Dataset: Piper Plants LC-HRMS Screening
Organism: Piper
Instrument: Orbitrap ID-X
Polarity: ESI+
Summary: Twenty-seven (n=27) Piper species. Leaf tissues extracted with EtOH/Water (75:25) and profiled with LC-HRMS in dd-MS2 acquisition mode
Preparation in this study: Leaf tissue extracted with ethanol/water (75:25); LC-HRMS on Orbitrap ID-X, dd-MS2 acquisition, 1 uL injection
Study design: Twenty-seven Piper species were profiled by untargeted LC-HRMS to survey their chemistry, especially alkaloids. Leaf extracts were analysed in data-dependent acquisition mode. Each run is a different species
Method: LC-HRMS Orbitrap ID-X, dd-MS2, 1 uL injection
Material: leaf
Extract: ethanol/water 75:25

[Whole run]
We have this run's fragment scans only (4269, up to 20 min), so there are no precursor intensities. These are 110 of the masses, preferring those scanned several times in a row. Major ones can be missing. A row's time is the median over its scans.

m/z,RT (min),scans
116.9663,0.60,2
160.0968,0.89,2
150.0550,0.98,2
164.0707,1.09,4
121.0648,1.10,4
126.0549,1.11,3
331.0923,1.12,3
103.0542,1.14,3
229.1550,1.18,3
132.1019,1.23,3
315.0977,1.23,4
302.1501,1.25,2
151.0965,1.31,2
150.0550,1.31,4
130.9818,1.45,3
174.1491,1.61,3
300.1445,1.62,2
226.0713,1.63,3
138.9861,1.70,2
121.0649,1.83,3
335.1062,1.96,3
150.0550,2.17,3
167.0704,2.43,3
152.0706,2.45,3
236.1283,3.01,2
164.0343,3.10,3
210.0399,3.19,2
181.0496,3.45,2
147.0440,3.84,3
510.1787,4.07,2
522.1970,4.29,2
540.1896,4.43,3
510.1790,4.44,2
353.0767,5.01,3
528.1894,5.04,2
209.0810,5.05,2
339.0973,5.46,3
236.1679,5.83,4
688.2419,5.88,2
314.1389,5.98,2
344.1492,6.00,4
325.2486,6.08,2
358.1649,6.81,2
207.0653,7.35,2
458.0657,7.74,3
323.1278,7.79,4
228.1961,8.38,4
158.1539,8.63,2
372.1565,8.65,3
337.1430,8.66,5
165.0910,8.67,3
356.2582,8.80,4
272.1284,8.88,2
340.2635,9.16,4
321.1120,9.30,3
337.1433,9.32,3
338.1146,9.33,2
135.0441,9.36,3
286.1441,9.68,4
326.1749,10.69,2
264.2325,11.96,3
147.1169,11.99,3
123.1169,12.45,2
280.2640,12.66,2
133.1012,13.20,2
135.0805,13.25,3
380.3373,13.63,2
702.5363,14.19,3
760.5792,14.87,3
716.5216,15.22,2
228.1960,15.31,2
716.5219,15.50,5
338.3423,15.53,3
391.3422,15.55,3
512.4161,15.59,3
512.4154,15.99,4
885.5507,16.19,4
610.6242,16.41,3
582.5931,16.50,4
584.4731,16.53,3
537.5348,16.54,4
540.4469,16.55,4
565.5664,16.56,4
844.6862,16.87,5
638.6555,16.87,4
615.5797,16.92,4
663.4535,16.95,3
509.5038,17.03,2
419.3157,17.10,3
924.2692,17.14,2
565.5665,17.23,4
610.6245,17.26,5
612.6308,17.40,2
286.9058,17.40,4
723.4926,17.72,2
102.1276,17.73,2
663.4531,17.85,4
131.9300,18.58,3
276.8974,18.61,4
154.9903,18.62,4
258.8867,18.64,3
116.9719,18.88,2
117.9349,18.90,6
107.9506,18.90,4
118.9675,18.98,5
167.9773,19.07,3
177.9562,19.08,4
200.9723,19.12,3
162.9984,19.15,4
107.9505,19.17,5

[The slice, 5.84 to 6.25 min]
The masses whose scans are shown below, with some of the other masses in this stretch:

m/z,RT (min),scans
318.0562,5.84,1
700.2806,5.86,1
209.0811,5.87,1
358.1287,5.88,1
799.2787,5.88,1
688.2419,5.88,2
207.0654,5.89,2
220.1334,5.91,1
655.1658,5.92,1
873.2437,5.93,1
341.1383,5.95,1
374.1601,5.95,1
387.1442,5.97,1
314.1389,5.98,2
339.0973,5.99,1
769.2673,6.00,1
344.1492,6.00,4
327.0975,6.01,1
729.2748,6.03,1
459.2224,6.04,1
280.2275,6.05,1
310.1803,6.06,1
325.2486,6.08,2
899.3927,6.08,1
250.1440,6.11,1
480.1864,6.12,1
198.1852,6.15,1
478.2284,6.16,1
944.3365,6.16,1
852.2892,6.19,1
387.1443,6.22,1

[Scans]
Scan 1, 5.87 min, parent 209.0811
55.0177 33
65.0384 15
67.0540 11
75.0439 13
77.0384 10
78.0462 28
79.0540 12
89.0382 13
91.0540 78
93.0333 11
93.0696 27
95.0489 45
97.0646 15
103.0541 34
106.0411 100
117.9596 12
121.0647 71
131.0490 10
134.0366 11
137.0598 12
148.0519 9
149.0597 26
Ion formula C11H13O4+; adduct and structure open.
Fragment ions: 55.0177 C3H3O+ | 65.0384 C5H5+ | 67.0540 C5H7+ | 75.0439 C3H7O2+ | 77.0384 C6H5+ | 78.0462 C6H6+• | 79.0540 C6H7+ | 89.0382 C7H5+ | 91.0540 C7H7+ | 93.0333 C6H5O+ | 93.0696 C7H9+ | 95.0489 C6H7O+ | 97.0646 C6H9O+ | 103.0541 C8H7+ | 106.0411 C7H6O+• | 121.0647 C8H9O+ (loss of C3H4O3) | 131.0490 C9H7O+ (loss of C2H6O3) | 134.0366 C8H6O2+• | 137.0598 C8H9O2+ (loss of C3H4O2) | 149.0597 C9H9O2+ (loss of C2H4O2)

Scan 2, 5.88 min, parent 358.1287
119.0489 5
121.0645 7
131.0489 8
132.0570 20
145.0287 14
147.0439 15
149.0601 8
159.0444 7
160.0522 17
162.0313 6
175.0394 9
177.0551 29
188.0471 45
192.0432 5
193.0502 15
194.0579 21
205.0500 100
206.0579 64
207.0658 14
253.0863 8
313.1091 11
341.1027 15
Ion formula C19H20NO6+; adduct and structure open.
Fragment ions: 119.0489 C8H7O+ | 121.0645 C8H9O+ | 131.0489 C9H7O+ | 132.0570 C9H8O+• | 145.0287 C9H5O2+ | 147.0439 C9H7O2+ | 149.0601 C9H9O2+ | 159.0444 C10H7O2+ | 160.0522 C10H8O2+• | 175.0394 C10H7O3+ | 177.0551 C10H9O3+ | 188.0471 C11H8O3+• | 193.0502 C10H9O4+ | 194.0579 C10H10O4+• | 205.0500 C11H9O4+ | 206.0579 C11H10O4+• | 253.0863 C16H13O3+

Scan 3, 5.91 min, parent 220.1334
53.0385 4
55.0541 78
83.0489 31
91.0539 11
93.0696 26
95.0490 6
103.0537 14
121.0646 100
Ion formula C13H18NO2+; adduct and structure open. Likely class: Phenols.
Fragment ions: 53.0385 C4H5+ | 55.0541 C4H7+ | 83.0489 C5H7O+ | 91.0539 C7H7+ | 93.0696 C7H9+ | 95.0490 C6H7O+ | 103.0537 C8H7+ | 121.0646 C8H9O+ (loss of C5H9NO)

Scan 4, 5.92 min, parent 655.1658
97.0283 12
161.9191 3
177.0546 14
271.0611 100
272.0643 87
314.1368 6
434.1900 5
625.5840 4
Formula candidates: C33H35O10S2+, score 0.14. By mass alone: 97.0283 C5H5O2+.

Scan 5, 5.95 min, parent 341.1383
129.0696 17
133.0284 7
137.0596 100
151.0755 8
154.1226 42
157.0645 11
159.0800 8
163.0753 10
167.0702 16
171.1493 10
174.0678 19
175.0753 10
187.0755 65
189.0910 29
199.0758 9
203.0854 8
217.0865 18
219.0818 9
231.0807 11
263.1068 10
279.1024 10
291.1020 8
Ion formula C20H21O5+; adduct and structure open.
Fragment ions: 129.0696 C10H9+ | 133.0284 C8H5O2+ | 137.0596 C8H9O2+ | 151.0755 C9H11O2+ | 157.0645 C11H9O+ | 159.0800 C11H11O+ | 163.0753 C10H11O2+ | 167.0702 C9H11O3+ | 174.0678 C11H10O2+• | 175.0753 C11H11O2+ | 187.0755 C12H11O2+ | 189.0910 C12H13O2+ | 199.0758 C13H11O2+ | 203.0854 C16H11+ | 217.0865 C13H13O3+ | 231.0807 C17H11O+ | 263.1068 C18H15O2+ (loss of C2H6O3) | 291.1020 C19H15O3+

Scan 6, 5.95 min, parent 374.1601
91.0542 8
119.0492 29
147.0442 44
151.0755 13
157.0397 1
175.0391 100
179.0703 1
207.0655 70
Ion formula C20H24NO6+; adduct and structure open. Likely class: Cinnamic acids and derivatives.
Fragment ions: 91.0542 C7H7+ | 119.0492 C8H7O+ | 147.0442 C9H7O2+ | 151.0755 C9H11O2+ | 175.0391 C10H7O3+ | 207.0655 C11H11O4+

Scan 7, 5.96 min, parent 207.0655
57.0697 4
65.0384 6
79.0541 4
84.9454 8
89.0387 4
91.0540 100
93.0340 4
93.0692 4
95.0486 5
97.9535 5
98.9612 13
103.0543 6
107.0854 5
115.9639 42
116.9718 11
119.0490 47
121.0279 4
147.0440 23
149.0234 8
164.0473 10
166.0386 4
Ion formula C11H11O4+; adduct and structure open.
Fragment ions: 65.0384 C5H5+ | 79.0541 C6H7+ | 89.0387 C7H5+ | 91.0540 C7H7+ | 93.0692 C7H9+ | 95.0486 C6H7O+ | 103.0543 C8H7+ | 107.0854 C8H11+ (loss of C3O4) | 119.0490 C8H7O+ (loss of C3H4O3) | 121.0279 C7H5O2+ (loss of C4H6O2) | 147.0440 C9H7O2+ (loss of C2H4O2) | 149.0234 C8H5O3+ (loss of C3H6O) | 164.0473 C9H8O3+•

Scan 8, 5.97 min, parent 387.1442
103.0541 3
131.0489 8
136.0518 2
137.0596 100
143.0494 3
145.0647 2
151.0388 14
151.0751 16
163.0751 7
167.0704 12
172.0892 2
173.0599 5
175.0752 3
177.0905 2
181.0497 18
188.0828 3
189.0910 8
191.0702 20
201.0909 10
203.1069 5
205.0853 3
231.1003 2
Ion formula C21H23O7+; adduct and structure open.
Fragment ions: 131.0489 C9H7O+ | 137.0596 C8H9O2+ | 151.0388 C8H7O3+ | 151.0751 C9H11O2+ | 163.0751 C10H11O2+ | 167.0704 C9H11O3+ | 173.0599 C11H9O2+ | 181.0497 C9H9O4+ | 189.0910 C12H13O2+ | 191.0702 C11H11O3+ | 201.0909 C13H13O2+ | 203.1069 C13H15O2+

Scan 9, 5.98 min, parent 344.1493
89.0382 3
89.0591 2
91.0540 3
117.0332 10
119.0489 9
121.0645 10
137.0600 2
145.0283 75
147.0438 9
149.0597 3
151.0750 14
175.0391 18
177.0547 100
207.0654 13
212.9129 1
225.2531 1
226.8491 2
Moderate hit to n-feruloyl-3-methoxytyramine, O(C)c1cc(CCN=C(O)C=Cc2ccc(O)c(OC)c2)ccc1O; C19H21NO5 as [M+H]+. The formula is firmer than the structure.
Fragment ions: 117.0332 C8H5O+ | 119.0489 C8H7O+ | 145.0283 C9H5O2+ | 149.0597 C9H9O2+ | 151.0750 C9H11O2+ | 177.0547 C10H9O3+

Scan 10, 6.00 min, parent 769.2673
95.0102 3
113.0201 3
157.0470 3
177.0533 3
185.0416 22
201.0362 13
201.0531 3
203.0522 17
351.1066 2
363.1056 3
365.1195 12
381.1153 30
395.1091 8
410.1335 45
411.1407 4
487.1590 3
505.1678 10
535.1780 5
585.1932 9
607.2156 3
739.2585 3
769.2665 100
Ion C37H46NaO16+, likely [M+Na]+ of C37H46O16; structure open.
Fragment ions: 95.0102 C3H4NaO2+ | 113.0201 C3H6NaO3+ | 157.0470 C5H10NaO4+ | 177.0533 C10H9O3+ | 185.0416 C6H10NaO5+ | 201.0362 C6H10NaO6+ | 203.0522 C6H12NaO6+ | 351.1066 C17H19O8+ | 365.1195 C16H22NaO8+ | 381.1153 C16H22NaO9+ | 395.1091 C20H20NaO7+ | 410.1335 C21H23NaO7+• | 411.1407 C21H24NaO7+ | 487.1590 C25H27O10+ | 585.1932 C28H34NaO12+ | 739.2585 C36H44NaO15+ (loss of CH2O) | 769.2665 C37H46NaO16+ (precursor)

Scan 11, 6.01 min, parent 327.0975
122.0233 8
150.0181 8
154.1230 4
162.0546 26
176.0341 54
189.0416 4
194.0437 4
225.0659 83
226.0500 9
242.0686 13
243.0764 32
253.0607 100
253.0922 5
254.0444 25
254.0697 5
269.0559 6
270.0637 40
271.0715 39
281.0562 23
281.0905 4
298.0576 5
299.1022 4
Best ion formula, uncertain: C17H15N2O5+.
Fragment ions: 122.0233 C6H4NO2+ | 150.0181 C7H4NO3+ | 162.0546 C9H8NO2+ | 176.0341 C9H6NO3+ | 225.0659 C13H9N2O2+ | 226.0500 C13H8NO3+ | 242.0686 C13H10N2O3+• | 243.0764 C13H11N2O3+ (loss of C4H4O2) | 253.0607 C14H9N2O3+ (loss of C3H6O2) | 254.0444 C14H8NO4+ (loss of C3H7NO) | 269.0559 C14H9N2O4+ (loss of C3H6O) | 270.0637 C14H10N2O4+• | 271.0715 C14H11N2O4+ (loss of C3H4O) | 281.0562 C15H9N2O4+ (loss of C2H6O)

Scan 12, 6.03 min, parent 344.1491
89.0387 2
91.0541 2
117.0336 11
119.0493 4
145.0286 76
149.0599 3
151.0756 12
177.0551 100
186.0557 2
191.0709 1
[M+H]+ of n-feruloyl-3-methoxytyramine (C19H21NO5); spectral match. COc1cc(C=CC(O)=NCCc2ccc(O)c(OC)c2)ccc1O.
Fragment ions: 117.0336 C8H5O+ | 119.0493 C8H7O+ | 145.0286 C9H5O2+ | 149.0599 C9H9O2+ | 151.0756 C9H11O2+ | 177.0551 C10H9O3+

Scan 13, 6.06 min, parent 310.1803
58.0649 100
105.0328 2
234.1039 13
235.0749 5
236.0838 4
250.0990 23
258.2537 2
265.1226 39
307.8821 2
Ion formula C20H24NO2+; adduct and structure open.
Fragment ions: 58.0649 C3H8N+ | 234.1039 C17H14O+• | 250.0990 C17H14O2+• | 265.1226 C18H17O2+ (loss of C2H7N)

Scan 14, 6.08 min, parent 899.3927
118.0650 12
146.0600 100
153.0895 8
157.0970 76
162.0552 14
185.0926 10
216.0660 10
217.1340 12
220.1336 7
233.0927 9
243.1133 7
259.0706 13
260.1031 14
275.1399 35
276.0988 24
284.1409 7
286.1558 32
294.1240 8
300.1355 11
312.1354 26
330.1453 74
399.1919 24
By mass alone: 157.0970 C7H13N2O2+, 118.0650 C8H8N+.

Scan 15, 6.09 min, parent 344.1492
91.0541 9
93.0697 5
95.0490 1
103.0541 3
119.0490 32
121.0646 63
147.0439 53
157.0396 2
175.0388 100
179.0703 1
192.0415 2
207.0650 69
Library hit: N-trans-Sinapoyltyramine; C19H21NO5; [M+H]+; COc1cc(C=CC(=O)NCCc2ccc(O)cc2)cc(OC)c1O.
Fragment ions: 91.0541 C7H7+ benzyl/tropylium | 93.0697 C7H9+ | 103.0541 C8H7+ | 119.0490 C8H7O+ | 121.0646 C8H9O+ (piece *CCc1ccc(O)cc1) | 147.0439 C9H7O2+ coumaroyl acylium | 175.0388 C10H7O3+ | 179.0703 C10H11O3+ (piece *C=Cc1cc(OC)c(O)c(OC)c1) | 207.0650 C11H11O4+ (piece *C(=O)C=Cc1cc(OC)c(O)c(OC)c1)

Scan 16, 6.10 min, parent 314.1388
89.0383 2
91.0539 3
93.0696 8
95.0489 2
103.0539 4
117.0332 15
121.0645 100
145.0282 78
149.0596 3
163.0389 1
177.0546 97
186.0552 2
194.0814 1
Level 2: feruloyltyramine | C18H19NO4 | [M+H]+ | COc1cc(C=CC(=O)NCCc2ccc(O)cc2)ccc1O.
Fragment ions: 91.0539 C7H7+ benzyl/tropylium | 93.0696 C7H9+ | 103.0539 C8H7+ | 117.0332 C8H5O+ | 121.0645 C8H9O+ (piece *CCc1ccc(O)cc1) | 145.0282 C9H5O2+ | 149.0596 C9H9O2+ (piece *C=Cc1ccc(O)c(OC)c1) | 177.0546 C10H9O3+ feruloyl acylium | 194.0814 C10H12NO3+ (piece *NC(=O)C=Cc1ccc(O)c(OC)c1)

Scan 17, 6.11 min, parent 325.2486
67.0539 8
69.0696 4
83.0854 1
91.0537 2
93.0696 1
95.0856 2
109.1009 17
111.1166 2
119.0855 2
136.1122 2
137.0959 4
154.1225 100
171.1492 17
Ion C18H33N2O3+, likely [M+H]+ of C18H32N2O3; structure open.
Fragment ions: 67.0539 C5H7+ | 109.1009 C8H13+ | 137.0959 C9H13O+ | 154.1225 C9H16NO+ | 171.1492 C9H19N2O+

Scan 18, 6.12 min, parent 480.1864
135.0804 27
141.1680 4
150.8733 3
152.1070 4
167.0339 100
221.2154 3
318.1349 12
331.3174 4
Ion formula C23H30NO10+; adduct and structure open.
Fragment ions: 135.0804 C9H11O+ | 152.1070 C9H14NO+ | 167.0339 C8H7O4+

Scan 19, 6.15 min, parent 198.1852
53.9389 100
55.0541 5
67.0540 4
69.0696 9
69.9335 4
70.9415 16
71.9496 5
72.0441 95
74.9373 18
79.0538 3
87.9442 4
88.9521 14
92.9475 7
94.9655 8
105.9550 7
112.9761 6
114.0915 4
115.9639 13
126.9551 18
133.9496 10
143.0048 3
Best ion formula, uncertain: C12H24NO+. This spectrum alone may not be enough to confirm it. Some main peaks are unassigned, so the spectrum may be mixed.

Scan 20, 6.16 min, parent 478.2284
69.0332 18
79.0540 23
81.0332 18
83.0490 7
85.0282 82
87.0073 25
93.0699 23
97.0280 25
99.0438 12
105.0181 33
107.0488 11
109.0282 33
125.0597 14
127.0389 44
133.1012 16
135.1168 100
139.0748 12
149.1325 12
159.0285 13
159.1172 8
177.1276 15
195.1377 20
Ion C21H36NO11+, likely [M+NH4]+ of C21H32O11; structure open.
Fragment ions: 69.0332 C4H5O+ | 79.0540 C6H7+ | 81.0332 C5H5O+ | 83.0490 C5H7O+ | 85.0282 C4H5O2+ | 87.0073 C3H3O3+ | 93.0699 C7H9+ | 97.0280 C5H5O2+ | 99.0438 C5H7O2+ | 105.0181 C3H5O4+ | 107.0488 C7H7O+ | 109.0282 C6H5O2+ | 125.0597 C7H9O2+ | 127.0389 C6H7O3+ | 133.1012 C10H13+ | 135.1168 C10H15+ | 139.0748 C8H11O2+ | 149.1325 C11H17+ | 159.0285 C6H7O5+ | 159.1172 C12H15+ | 177.1276 C12H17O+ | 195.1377 C12H19O2+
Candidates for C21H32O11 [M+NH4]+, with the chance of each: CCC=CCC1C(CC(=O)O)CCC1OC1OC(COC(=O)CC(=O)O)C(O)C(O)C1O (in silico) (12%) | other (88%)

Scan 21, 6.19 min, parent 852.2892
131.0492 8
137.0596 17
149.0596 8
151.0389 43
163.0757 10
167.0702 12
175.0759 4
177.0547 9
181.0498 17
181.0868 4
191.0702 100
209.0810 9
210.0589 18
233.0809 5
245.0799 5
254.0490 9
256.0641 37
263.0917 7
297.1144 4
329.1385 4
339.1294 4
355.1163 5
By mass alone: 167.0702 C9H11O3+, 137.0596 C8H9O2+.

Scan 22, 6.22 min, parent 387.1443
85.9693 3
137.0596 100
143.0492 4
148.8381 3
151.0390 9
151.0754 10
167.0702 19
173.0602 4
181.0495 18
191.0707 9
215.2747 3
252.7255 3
Ion formula C21H23O7+; adduct and structure open.
Fragment ions: 137.0596 C8H9O2+ | 143.0492 C10H7O+ | 151.0390 C8H7O3+ | 151.0754 C9H11O2+ | 167.0702 C9H11O3+ | 181.0495 C9H9O4+ | 191.0707 C11H11O3+

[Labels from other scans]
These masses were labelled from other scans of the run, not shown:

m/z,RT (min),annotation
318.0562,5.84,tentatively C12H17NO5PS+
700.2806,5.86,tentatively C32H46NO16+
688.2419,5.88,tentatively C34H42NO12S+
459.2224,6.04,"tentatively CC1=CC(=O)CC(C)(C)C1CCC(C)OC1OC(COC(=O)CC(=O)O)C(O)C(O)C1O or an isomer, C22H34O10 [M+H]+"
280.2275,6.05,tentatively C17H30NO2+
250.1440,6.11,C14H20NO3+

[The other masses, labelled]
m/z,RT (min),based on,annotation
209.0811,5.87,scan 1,C11H13O4+
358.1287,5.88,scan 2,C19H20NO6+
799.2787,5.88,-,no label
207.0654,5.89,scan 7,C11H11O4+
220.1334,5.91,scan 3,C13H18NO2+
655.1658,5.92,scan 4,no label
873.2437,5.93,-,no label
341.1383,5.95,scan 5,C20H21O5+
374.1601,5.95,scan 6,C20H24NO6+
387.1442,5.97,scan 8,C21H23O7+
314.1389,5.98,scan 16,"putatively feruloyltyramine, C18H19NO4 [M+H]+"
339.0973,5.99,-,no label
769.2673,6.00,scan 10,probably C37H46O16 [M+Na]+
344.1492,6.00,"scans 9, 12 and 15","putatively n-feruloyl-3-methoxytyramine, C19H21NO5 [M+H]+"
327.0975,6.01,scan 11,tentatively C17H15N2O5+
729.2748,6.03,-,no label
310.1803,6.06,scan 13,C20H24NO2+
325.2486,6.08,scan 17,probably C18H32N2O3 [M+H]+
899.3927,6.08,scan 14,no label
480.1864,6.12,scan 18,C23H30NO10+
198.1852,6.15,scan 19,tentatively C12H24NO+ (the spectrum may be mixed)
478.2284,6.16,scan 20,probably C21H32O11 [M+NH4]+
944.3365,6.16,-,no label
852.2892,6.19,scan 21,no label
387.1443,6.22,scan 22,C21H23O7+